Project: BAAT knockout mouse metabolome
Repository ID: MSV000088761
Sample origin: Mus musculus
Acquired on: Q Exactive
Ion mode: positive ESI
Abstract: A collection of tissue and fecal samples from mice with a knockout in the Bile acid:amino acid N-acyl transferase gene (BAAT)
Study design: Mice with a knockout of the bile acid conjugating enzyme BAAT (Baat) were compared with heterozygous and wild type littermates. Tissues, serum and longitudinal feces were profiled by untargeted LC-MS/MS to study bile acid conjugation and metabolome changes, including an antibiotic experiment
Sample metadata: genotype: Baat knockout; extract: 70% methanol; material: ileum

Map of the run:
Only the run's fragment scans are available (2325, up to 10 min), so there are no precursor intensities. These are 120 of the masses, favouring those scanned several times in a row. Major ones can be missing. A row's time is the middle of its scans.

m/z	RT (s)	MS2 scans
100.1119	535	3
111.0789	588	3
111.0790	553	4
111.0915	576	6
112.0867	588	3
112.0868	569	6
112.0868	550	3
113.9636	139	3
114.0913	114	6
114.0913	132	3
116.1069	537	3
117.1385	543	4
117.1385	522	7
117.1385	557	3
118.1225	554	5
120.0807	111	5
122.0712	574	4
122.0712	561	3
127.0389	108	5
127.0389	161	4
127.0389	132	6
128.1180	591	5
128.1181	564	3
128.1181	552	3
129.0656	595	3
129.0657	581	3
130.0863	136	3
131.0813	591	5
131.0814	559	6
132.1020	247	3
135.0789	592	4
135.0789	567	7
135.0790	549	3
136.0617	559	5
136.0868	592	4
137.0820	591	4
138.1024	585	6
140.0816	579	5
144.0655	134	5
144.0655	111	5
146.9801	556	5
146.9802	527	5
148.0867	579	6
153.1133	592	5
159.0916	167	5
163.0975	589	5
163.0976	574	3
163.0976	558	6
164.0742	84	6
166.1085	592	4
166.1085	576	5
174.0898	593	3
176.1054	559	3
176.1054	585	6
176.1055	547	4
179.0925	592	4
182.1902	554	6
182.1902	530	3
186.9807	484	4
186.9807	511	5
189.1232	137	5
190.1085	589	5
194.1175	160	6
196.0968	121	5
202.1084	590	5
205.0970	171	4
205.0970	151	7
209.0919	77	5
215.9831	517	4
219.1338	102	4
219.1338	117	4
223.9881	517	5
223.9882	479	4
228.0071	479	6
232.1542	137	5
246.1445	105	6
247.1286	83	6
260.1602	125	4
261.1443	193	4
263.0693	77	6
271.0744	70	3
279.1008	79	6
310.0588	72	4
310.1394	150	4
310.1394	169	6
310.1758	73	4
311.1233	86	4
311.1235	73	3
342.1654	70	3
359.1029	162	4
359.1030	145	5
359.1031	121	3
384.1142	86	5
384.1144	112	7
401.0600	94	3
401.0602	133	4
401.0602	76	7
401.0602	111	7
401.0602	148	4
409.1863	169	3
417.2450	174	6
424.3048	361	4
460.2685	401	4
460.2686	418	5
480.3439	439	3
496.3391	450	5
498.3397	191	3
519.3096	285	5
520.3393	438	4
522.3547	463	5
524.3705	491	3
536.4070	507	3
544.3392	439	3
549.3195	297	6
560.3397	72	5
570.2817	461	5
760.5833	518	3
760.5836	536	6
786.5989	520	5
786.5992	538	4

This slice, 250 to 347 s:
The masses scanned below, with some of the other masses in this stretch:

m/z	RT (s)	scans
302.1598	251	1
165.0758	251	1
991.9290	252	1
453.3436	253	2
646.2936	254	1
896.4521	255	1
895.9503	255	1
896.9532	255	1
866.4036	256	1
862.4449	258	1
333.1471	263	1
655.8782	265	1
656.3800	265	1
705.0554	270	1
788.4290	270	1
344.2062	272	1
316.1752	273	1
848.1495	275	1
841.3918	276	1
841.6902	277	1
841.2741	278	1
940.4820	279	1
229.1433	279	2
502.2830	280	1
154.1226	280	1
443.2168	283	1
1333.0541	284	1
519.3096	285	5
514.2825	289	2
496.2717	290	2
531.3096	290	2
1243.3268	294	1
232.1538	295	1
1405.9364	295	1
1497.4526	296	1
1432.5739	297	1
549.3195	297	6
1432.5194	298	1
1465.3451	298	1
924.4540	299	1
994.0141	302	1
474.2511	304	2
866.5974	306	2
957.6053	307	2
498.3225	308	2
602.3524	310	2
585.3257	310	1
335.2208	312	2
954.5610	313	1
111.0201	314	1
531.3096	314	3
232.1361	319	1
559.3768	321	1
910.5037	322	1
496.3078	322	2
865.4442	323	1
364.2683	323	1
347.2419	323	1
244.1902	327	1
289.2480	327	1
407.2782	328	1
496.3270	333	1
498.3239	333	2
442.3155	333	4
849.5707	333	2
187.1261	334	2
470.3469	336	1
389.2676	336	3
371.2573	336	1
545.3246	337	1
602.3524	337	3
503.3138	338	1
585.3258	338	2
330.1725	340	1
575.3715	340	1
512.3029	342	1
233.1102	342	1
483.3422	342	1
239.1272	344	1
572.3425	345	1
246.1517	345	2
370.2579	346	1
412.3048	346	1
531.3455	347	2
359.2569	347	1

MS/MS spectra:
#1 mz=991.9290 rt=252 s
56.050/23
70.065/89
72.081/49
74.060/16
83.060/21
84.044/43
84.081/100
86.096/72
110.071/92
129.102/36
Low-mass fragments fit 129.102 C6H13N2O+, 110.071 C5H8N3+, 86.096 C5H12N+, 84.081 C5H10N+, 84.044 C4H6NO+, 83.060 C4H7N2+, 74.060 C3H8NO+, 72.081 C4H10N+, 70.065 C4H8N+, 56.050 C3H6N+.

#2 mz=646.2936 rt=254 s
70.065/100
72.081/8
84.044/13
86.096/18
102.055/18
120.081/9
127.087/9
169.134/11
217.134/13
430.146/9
Low-mass fragments fit 169.134 C9H17N2O+, 127.087 C6H11N2O+, 120.081 C8H10N+, 102.055 C4H8NO2+, 86.096 C5H12N+, 84.044 C4H6NO+, 72.081 C4H10N+, 70.065 C4H8N+.

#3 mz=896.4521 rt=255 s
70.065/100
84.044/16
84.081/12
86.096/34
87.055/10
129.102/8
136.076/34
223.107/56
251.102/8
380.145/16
Low-mass fragments fit 136.076 C8H10NO+, 129.102 C6H13N2O+, 87.055 C3H7N2O+, 86.096 C5H12N+, 84.081 C5H10N+, 84.044 C4H6NO+, 70.065 C4H8N+.

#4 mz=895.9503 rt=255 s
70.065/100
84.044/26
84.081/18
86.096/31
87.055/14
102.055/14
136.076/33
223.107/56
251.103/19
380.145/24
Low-mass fragments fit 136.076 C8H10NO+, 102.055 C4H8NO2+, 87.055 C3H7N2O+, 86.096 C5H12N+, 84.081 C5H10N+, 84.044 C4H6NO+, 70.065 C4H8N+.

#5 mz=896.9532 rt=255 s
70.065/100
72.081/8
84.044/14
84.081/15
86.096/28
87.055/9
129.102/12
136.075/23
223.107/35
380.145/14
Low-mass fragments fit 136.075 C8H10NO+, 129.102 C6H13N2O+, 87.055 C3H7N2O+, 86.096 C5H12N+, 84.081 C5H10N+, 84.044 C4H6NO+, 72.081 C4H10N+, 70.065 C4H8N+.

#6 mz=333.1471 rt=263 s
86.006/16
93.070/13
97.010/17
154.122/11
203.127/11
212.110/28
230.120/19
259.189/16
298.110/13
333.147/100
Ion C14H25N2O5S+, likely [M+H]+ of C14H24N2O5S; structure open. This scan alone may not settle the call.
Annotated peaks:
- 333.147 precursor
- 298.110 C14H20NO4S+ loss of H2O + NH3
- 230.120 C11H20NO2S+ loss of C3H5NO3
- 212.110 C11H18NOS+ loss of C3H7NO4
- 203.127 C10H19O4+ loss of C4H6N2OS
- 154.122 C9H16NO+ loss of C5H9NO4S
- 97.010 C5H5S+
- 93.070 C7H9+
- 86.006 C3H4NS+
Ranked candidates for C14H24N2O5S [M+H]+:
- 13% O=C(O)CCCCCCCC1NC(C(=O)NCC(=O)O)CS1 (in silico)
- 87% something else

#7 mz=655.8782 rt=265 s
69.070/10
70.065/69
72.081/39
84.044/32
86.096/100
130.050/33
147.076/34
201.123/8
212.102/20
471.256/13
Low-mass fragments fit 147.076 C5H11N2O3+, 130.050 C5H8NO3+, 86.096 C5H12N+, 84.044 C4H6NO+, 72.081 C4H10N+, 70.065 C4H8N+, 69.070 C5H9+.

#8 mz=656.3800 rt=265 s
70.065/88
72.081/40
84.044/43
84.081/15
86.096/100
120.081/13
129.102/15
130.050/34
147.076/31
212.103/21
Ion C29H51N8O9+, likely [M+H]+ of C29H50N8O9; structure open. The selected precursor is its M+1 isotope peak.

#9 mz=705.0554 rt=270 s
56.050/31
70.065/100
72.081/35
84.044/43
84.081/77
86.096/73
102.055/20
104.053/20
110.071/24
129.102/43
Low-mass fragments fit 129.102 C6H13N2O+, 110.071 C5H8N3+, 102.055 C4H8NO2+, 86.096 C5H12N+, 84.081 C5H10N+, 84.044 C4H6NO+, 72.081 C4H10N+, 70.065 C4H8N+, 56.050 C3H6N+.

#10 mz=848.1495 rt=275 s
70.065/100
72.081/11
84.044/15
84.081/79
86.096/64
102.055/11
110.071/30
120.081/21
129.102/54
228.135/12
Low-mass fragments fit 129.102 C6H13N2O+, 120.081 C8H10N+, 110.071 C5H8N3+, 102.055 C4H8NO2+, 86.096 C5H12N+, 84.081 C5H10N+, 84.044 C4H6NO+, 72.081 C4H10N+, 70.065 C4H8N+.

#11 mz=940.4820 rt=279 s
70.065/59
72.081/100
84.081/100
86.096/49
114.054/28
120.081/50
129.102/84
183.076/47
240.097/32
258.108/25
Low-mass fragments fit 129.102 C6H13N2O+, 120.081 C8H10N+, 114.054 C5H8NO2+, 86.096 C5H12N+, 84.081 C5H10N+, 72.081 C4H10N+, 70.065 C4H8N+.

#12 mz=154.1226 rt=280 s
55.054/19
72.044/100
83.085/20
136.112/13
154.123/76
Ion C9H16NO+, likely [M+H]+ of C9H15NO; structure open.
Annotated peaks:
- 154.123 precursor
- 136.112 C9H14N+ loss of H2O
- 83.085 C6H11+ loss of C3H5NO
- 72.044 C3H6NO+ loss of C6H10
- 55.054 C4H7+ loss of C5H9NO
Ranked candidates for C9H15NO [M+H]+:
- 13% 3-(cyclohexylamino)prop-2-enal, O=CC=CNC1CCCCC1
- 7% N-cyclohexylprop-2-enamide, C=CC(=O)NC1CCCCC1
- 80% something else

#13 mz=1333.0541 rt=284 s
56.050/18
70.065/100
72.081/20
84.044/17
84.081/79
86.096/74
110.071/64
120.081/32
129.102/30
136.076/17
Low-mass fragments fit 136.076 C8H10NO+, 129.102 C6H13N2O+, 120.081 C8H10N+, 110.071 C5H8N3+, 86.096 C5H12N+, 84.081 C5H10N+, 84.044 C4H6NO+, 72.081 C4H10N+, 70.065 C4H8N+, 56.050 C3H6N+.

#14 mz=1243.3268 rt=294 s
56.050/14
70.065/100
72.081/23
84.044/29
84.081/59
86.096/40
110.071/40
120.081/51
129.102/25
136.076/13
Low-mass fragments fit 136.076 C8H10NO+, 129.102 C6H13N2O+, 120.081 C8H10N+, 110.071 C5H8N3+, 86.096 C5H12N+, 84.081 C5H10N+, 84.044 C4H6NO+, 72.081 C4H10N+, 70.065 C4H8N+, 56.050 C3H6N+.

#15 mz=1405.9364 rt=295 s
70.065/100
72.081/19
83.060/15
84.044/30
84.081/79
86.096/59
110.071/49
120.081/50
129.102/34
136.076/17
Low-mass fragments fit 136.076 C8H10NO+, 120.081 C8H10N+, 110.071 C5H8N3+, 86.096 C5H12N+, 84.081 C5H10N+, 84.044 C4H6NO+, 83.060 C4H7N2+, 72.081 C4H10N+, 70.065 C4H8N+.

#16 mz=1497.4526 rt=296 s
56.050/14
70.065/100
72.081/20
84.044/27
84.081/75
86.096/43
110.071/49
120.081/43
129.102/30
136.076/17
Low-mass fragments fit 136.076 C8H10NO+, 129.102 C6H13N2O+, 120.081 C8H10N+, 110.071 C5H8N3+, 86.096 C5H12N+, 84.081 C5H10N+, 84.044 C4H6NO+, 72.081 C4H10N+, 70.065 C4H8N+, 56.050 C3H6N+.

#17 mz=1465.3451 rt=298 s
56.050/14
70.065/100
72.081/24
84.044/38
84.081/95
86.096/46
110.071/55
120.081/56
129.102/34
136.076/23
Low-mass fragments fit 136.076 C8H10NO+, 129.102 C6H13N2O+, 120.081 C8H10N+, 110.071 C5H8N3+, 86.096 C5H12N+, 84.081 C5H10N+, 84.044 C4H6NO+, 72.081 C4H10N+, 70.065 C4H8N+, 56.050 C3H6N+.

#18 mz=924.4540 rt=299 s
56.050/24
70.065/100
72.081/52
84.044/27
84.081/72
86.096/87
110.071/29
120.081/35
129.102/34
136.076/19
Low-mass fragments fit 136.076 C8H10NO+, 129.102 C6H13N2O+, 120.081 C8H10N+, 110.071 C5H8N3+, 86.096 C5H12N+, 84.081 C5H10N+, 84.044 C4H6NO+, 72.081 C4H10N+, 70.065 C4H8N+, 56.050 C3H6N+.

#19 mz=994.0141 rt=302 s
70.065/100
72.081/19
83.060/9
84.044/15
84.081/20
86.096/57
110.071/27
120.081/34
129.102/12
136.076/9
Low-mass fragments fit 136.076 C8H10NO+, 129.102 C6H13N2O+, 120.081 C8H10N+, 110.071 C5H8N3+, 86.096 C5H12N+, 84.081 C5H10N+, 84.044 C4H6NO+, 83.060 C4H7N2+, 72.081 C4H10N+, 70.065 C4H8N+.

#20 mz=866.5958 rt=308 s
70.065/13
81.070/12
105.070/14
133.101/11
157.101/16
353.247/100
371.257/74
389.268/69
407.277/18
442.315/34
Ion formula C48H84NO12+; adduct and structure open. Another ion of the same compound would help confirm this.
Annotated peaks:
- 442.315 C24H44NO6+
- 407.277 C24H39O5+
- 389.268 C24H37O4+
- 371.257 C24H35O3+
- 353.247 C24H33O2+
- 157.101 C12H13+
- 133.101 C10H13+
- 105.070 C8H9+
- 81.070 C6H9+
- 70.065 C4H8N+

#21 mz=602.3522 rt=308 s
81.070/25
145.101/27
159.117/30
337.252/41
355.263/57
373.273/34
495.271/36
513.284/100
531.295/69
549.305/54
Tentatively choloyl-24-O-(beta-glucuronate), CC(CCC(=O)OC1OC(C(=O)O)C(O)C(O)C1O)C1CCC2C3C(O)CC4CC(O)CCC4(C)C3CC(O)C12C or a related isomer (C30H48O11, [M+NH4]+).
Annotated peaks:
- 549.305 C30H45O9+ loss of 2 H2O + NH3
- 531.295 C30H43O8+
- 513.284 C30H41O7+
- 373.273 C24H37O3+
- 159.117 C12H15+
- 145.101 C11H13+
- 81.070 C6H9+
Ranked candidates for C30H48O11 [M+NH4]+:
- 16% choloyl-24-O-(beta-glucuronate), CC(CCC(=O)OC1OC(C(=O)O)C(O)C(O)C1O)C1CCC2C3C(O)CC4CC(O)CCC4(C)C3CC(O)C12C
- 5% Cholic acid glucuronide, CC(CCC(=O)O)C1CCC2C3C(O)CC4CC(OC5OC(C(=O)O)C(O)C(O)C5O)CCC4(C)C3CC(O)C12C
- 79% something else

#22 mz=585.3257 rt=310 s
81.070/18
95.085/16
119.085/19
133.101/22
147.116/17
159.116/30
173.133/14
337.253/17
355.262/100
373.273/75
Appears at about the same time as scan 21, and together they fit one molecule, C30H48O11, as [M+NH4]+ there and [M+H]+ here. So this ion is probably C30H49O11+.
Annotated peaks:
- 373.273 C24H37O3+
- 355.262 C24H35O2+
- 173.133 C13H17+
- 159.116 C12H15+
- 147.116 C11H15+
- 133.101 C10H13+
- 119.085 C9H11+
- 95.085 C7H11+
- 81.070 C6H9+
Ranked candidates for C30H48O11 [M+H]+:
- 8% hyocholate 6-O-(beta-glucuronate), CC(CCC(=O)O)C1CCC2C3C(O)C(OC4OC(C(=O)O)C(O)C(O)C4O)C4CC(O)CCC4(C)C3CCC12C
- 6% CC(CCC(=O)O)C1CCC2C3C(OC4OC(C(=O)O)C(O)C(O)C4O)C(O)C4CC(O)CCC4(C)C3CCC12C
- 86% something else

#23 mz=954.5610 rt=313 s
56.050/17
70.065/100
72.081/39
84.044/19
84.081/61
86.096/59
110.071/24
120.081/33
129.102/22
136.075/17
Low-mass fragments fit 129.102 C6H13N2O+, 120.081 C8H10N+, 110.071 C5H8N3+, 86.096 C5H12N+, 84.081 C5H10N+, 84.044 C4H6NO+, 72.081 C4H10N+, 70.065 C4H8N+, 56.050 C3H6N+.

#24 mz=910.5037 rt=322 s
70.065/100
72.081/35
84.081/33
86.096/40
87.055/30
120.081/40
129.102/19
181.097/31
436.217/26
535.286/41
Low-mass fragments fit 129.102 C6H13N2O+, 120.081 C8H10N+, 87.055 C3H7N2O+, 86.096 C5H12N+, 84.081 C5H10N+, 72.081 C4H10N+, 70.065 C4H8N+.

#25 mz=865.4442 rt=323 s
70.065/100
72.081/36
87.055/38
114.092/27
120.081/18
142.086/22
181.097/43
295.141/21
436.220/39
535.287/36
Low-mass fragments fit 142.086 C7H12NO2+, 120.081 C8H10N+, 114.092 C6H12NO+, 87.055 C3H7N2O+, 72.081 C4H10N+, 70.065 C4H8N+.

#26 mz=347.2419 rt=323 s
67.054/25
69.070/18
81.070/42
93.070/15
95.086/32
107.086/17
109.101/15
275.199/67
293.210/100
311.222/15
Ion C18H35O6+, likely [M+H]+ of C18H34O6; structure open.
Annotated peaks:
- 311.222 C18H31O4+ loss of 2 H2O
- 293.210 C18H29O3+ loss of 3 H2O
- 275.199 C18H27O2+
- 109.101 C8H13+
- 107.086 C8H11+
- 95.086 C7H11+
- 93.070 C7H9+
- 81.070 C6H9+
- 69.070 C5H9+
- 67.054 C5H7+

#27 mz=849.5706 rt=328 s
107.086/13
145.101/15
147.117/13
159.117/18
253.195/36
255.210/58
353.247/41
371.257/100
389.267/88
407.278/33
Ion formula C48H81O12+; adduct and structure open. Likely class: Steroids and steroid derivatives.
Annotated peaks:
- 407.278 C24H39O5+
- 389.267 C24H37O4+
- 371.257 C24H35O3+
- 353.247 C24H33O2+
- 255.210 C19H27+
- 253.195 C19H25+
- 159.117 C12H15+
- 147.117 C11H15+
- 145.101 C11H13+
- 107.086 C8H11+

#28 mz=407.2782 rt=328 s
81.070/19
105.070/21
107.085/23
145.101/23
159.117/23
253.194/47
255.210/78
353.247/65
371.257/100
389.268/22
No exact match. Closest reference: cholic acid, CC(CCC(=O)O)C1CCC2C3C(O)CC4CC(O)CCC4(C)C3CC(O)C12C ([M+H-H2O]+ 391.2843), shifted by +15.9949 (+O). That gives C24H39O5+. Reads as an extra oxygen (hydroxylated or oxidized form). The scaffold is a hypothesis.
Annotated peaks:
- 389.268 C24H37O4+ loss of H2O
- 371.257 C24H35O3+ loss of 2 H2O
- 353.247 C24H33O2+ loss of 3 H2O
- 159.117 C12H15+
- 145.101 C11H13+
- 107.085 C8H11+
- 105.070 C8H9+
- 81.070 C6H9+

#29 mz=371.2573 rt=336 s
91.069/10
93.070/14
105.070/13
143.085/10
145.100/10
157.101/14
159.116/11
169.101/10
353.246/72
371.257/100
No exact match. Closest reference: ChenoDeoxyCholic acid, CC(CCC(=O)O)C1CCC2C3C(O)CC4CC(O)CCC4(C)C3CCC12C ([M+H-H2O]+ 375.2894), shifted by -4.0313 (-H4). Ion formula C24H35O3+. The link is tentative.
Annotated peaks:
- 371.257 precursor
- 353.246 C24H33O2+ loss of H2O
- 169.101 C13H13+
- 159.116 C12H15+
- 157.101 C12H13+
- 145.100 C11H13+
- 143.085 C11H11+
- 105.070 C8H9+
- 93.070 C7H9+

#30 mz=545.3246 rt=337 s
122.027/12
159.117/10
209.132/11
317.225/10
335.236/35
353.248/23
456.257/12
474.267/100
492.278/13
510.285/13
Ion C27H49N2O7S+, likely [M+NH4]+ of C27H45NO7S; structure open.
Annotated peaks:
- 492.278 C27H42NO5S+ loss of 2 H2O + NH3
- 474.267 C27H40NO4S+
- 456.257 C27H38NO3S+
- 159.117 C12H15+
- 122.027 C3H8NO2S+
Ranked candidates for C27H45NO7S [M+NH4]+:
- 8% CC(CCC(=O)NC(CS)C(=O)O)C1CCC2C3C(O)C(O)C4CC(O)CCC4(C)C3CC(O)C12C (in silico)
- 3% CC(CCC(=O)NC(CS)C(=O)O)C1CCC2C3C(O)CC4CC(O)CCC4(C)C3(O)CC(O)C12C (in silico)
- 3% CC(CCC(=O)NC(CS)C(=O)O)C1CCC2C3C(O)CC4CC(O)CCC4(C)C3CC(O)C12CO (in silico)
- 86% something else

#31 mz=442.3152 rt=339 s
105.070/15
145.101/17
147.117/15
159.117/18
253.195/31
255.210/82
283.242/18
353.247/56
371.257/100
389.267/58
Ion C24H44NO6+, likely [M+NH4]+ of C24H40O6; structure open.
Annotated peaks:
- 389.267 C24H37O4+ loss of 2 H2O + NH3
- 371.257 C24H35O3+
- 353.247 C24H33O2+
- 283.242 C21H31+
- 159.117 C12H15+
- 147.117 C11H15+
- 145.101 C11H13+
- 105.070 C8H9+
Ranked candidates for C24H40O6 [M+NH4]+:
- 5% 1b,3a,7b-Trihydroxy-5b-cholanoic acid, CC12CCC3C(C(O)CC4CC(O)CC(O)C43C)C1CCC2C(O)CCCC(=O)O
- 4% CC(CC(O)C(=O)O)C1CC(O)C2C3C(O)CC4CC(O)CCC4(C)C3CCC12C
- 3% CC(C(O)CC(=O)O)C1CCC2C3C(O)CC4CC(O)CCC4(C)C3CC(O)C12C
- 88% something else

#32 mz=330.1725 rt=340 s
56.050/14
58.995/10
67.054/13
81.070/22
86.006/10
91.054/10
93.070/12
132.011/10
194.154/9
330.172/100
Ion C16H28NO4S+, likely [M+H]+ of C16H27NO4S; structure open.
Annotated peaks:
- 330.172 precursor
- 194.154 C12H20NO+ loss of C4H8O3S
- 132.011 C4H6NO2S+ loss of C12H22O2
- 93.070 C7H9+
- 91.054 C7H7+
- 86.006 C3H4NS+
- 81.070 C6H9+
- 67.054 C5H7+
- 58.995 C2H3S+
- 56.050 C3H6N+

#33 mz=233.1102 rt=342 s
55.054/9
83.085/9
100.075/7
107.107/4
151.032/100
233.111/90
Ion C13H17N2S+, likely [M+H]+ of C13H16N2S; structure open.
Annotated peaks:
- 233.111 precursor
- 151.032 C7H7N2S+ loss of C6H10
- 83.085 C6H11+ loss of C7H6N2S
- 55.054 C4H7+ loss of C9H10N2S
Ranked candidates for C13H16N2S [M+H]+:
- 16% N-Cyclohexyl-1,3-benzothiazol-2-amine, c1ccc2sc(NC3CCCCC3)nc2c1
- 84% something else

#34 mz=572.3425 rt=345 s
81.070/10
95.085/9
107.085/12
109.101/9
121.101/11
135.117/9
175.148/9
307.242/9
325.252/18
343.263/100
Ion C29H50NO10+, likely [M+NH4]+ of C29H46O10; structure open. Likely class: Steroids and steroid derivatives.
Annotated peaks:
- 343.263 C23H35O2+
- 307.242 C23H31+
- 175.148 C13H19+
- 135.117 C10H15+
- 121.101 C9H13+
- 109.101 C8H13+
- 107.085 C8H11+
- 95.085 C7H11+
- 81.070 C6H9+
Ranked candidates for C29H46O10 [M+NH4]+:
- 11% CC(CC(=O)O)C1CCC2C3C(O)CC4CC(OC5OC(C(=O)O)C(O)C(O)C5O)CCC4(C)C3CCC12C
- 4% CC(CC(=O)OC1OC(C(=O)O)C(O)C(O)C1O)C1CCC2C3C(O)CC4CC(O)CCC4(C)C3CCC12C
- 85% something else

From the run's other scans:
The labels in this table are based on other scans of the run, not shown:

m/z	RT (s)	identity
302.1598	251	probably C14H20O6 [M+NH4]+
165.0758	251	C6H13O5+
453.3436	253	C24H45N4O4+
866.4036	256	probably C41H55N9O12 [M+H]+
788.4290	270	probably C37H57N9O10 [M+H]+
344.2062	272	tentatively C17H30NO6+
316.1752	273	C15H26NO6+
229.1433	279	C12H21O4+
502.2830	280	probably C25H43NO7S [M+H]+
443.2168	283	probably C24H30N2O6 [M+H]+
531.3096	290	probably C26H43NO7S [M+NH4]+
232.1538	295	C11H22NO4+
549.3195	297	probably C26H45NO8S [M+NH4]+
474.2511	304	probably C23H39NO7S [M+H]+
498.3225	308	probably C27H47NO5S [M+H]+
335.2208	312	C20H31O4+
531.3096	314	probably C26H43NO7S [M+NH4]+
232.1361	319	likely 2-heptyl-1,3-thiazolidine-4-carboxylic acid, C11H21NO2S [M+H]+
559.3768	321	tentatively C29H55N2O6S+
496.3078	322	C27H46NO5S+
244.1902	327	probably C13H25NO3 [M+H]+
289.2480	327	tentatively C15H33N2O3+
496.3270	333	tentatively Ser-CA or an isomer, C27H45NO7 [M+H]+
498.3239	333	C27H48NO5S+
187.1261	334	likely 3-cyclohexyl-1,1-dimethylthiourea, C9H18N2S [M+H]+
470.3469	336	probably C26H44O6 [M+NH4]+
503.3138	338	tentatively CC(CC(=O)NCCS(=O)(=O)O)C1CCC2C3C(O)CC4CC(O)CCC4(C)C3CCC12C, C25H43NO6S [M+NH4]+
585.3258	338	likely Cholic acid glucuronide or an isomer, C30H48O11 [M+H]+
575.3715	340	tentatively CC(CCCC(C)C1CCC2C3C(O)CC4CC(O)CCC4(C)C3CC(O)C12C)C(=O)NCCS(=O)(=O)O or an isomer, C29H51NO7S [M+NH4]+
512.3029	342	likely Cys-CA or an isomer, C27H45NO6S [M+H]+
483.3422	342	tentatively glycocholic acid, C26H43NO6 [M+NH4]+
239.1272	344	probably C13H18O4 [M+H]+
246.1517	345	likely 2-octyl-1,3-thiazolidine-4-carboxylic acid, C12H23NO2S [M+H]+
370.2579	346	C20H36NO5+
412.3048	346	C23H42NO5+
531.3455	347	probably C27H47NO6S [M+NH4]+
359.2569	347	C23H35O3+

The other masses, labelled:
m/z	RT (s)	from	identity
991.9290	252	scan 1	unknown
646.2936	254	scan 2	unknown
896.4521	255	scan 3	unknown
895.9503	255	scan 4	unknown
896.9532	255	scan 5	unknown
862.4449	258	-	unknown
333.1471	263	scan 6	probably C14H24N2O5S [M+H]+
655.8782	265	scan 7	unknown
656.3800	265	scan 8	perhaps an isotope peak of C29H51N8O9+
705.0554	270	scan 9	unknown
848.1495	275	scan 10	unknown
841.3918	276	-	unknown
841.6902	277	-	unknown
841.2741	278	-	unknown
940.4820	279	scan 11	unknown
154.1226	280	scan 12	probably C9H15NO [M+H]+
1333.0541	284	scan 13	unknown
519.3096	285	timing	probably [M+NH4]+ of the molecule that gives 502.2830 (C25H43NO7S)
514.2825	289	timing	probably [M+H]+ of the molecule that gives 531.3096 (C26H43NO7S)
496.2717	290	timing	probably [M+H-H2O]+ of the molecule that gives 531.3096 (C26H43NO7S)
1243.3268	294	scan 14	unknown
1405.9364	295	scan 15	unknown
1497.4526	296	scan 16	unknown
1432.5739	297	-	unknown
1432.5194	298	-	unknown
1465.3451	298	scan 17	unknown
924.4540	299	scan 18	unknown
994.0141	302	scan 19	unknown
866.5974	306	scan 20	probably C48H84NO12+
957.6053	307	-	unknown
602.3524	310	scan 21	tentatively choloyl-24-O-(beta-glucuronate) or an isomer, C30H48O11 [M+NH4]+
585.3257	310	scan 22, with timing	probably [M+H]+ of the molecule that gives 602.3524 (tentatively choloyl-24-O-(beta-glucuronate) or an isomer)
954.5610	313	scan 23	unknown
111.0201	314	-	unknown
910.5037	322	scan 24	unknown
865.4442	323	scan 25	unknown
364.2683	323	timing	probably [M+NH4]+ of the molecule that gives 347.2419 (C18H34O6)
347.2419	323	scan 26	probably C18H34O6 [M+H]+
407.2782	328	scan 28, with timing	probably [M+H-H2O]+ of the molecule that gives 442.3155 (C24H40O6)
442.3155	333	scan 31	probably C24H40O6 [M+NH4]+
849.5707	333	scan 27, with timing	probably [2M+H]+ of the molecule that gives 442.3155 (C24H40O6)
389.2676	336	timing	probably [M+H-2H2O]+ of the molecule that gives 442.3155 (C24H40O6)
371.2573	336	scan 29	C24H35O3+
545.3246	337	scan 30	probably C27H45NO7S [M+NH4]+
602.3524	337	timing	probably [M+NH4]+ of the molecule that gives 585.3258 (likely Cholic acid glucuronide or an isomer)
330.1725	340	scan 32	probably C16H27NO4S [M+H]+
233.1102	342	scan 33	probably C13H16N2S [M+H]+
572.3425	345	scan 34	probably C29H46O10 [M+NH4]+

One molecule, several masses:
- At 280 s, 2 masses probably come from one molecule, C25H43NO7S: 502.2830 [M+H]+ and 519.3096 [M+NH4]+.
- At 290 s, 3 masses probably come from one molecule, C26H43NO7S: 531.3096 [M+NH4]+, 514.2825 [M+H]+ and 496.2717 [M+H-H2O]+.
- At 310 s, 2 masses probably come from one molecule, tentatively choloyl-24-O-(beta-glucuronate) or an isomer (C30H48O11): 602.3524 [M+NH4]+ and 585.3257 [M+H]+.
- At 323 s, 2 masses probably come from one molecule, C18H34O6: 347.2419 [M+H]+ and 364.2683 [M+NH4]+.
- At 333 s, 4 masses probably come from one molecule, C24H40O6: 442.3155 [M+NH4]+, 407.2782 [M+H-H2O]+, 389.2676 [M+H-2H2O]+ and 849.5707 [2M+H]+.
- At 338 s, 2 masses probably come from one molecule, likely Cholic acid glucuronide or an isomer (C30H48O11): 585.3258 [M+H]+ and 602.3524 [M+NH4]+.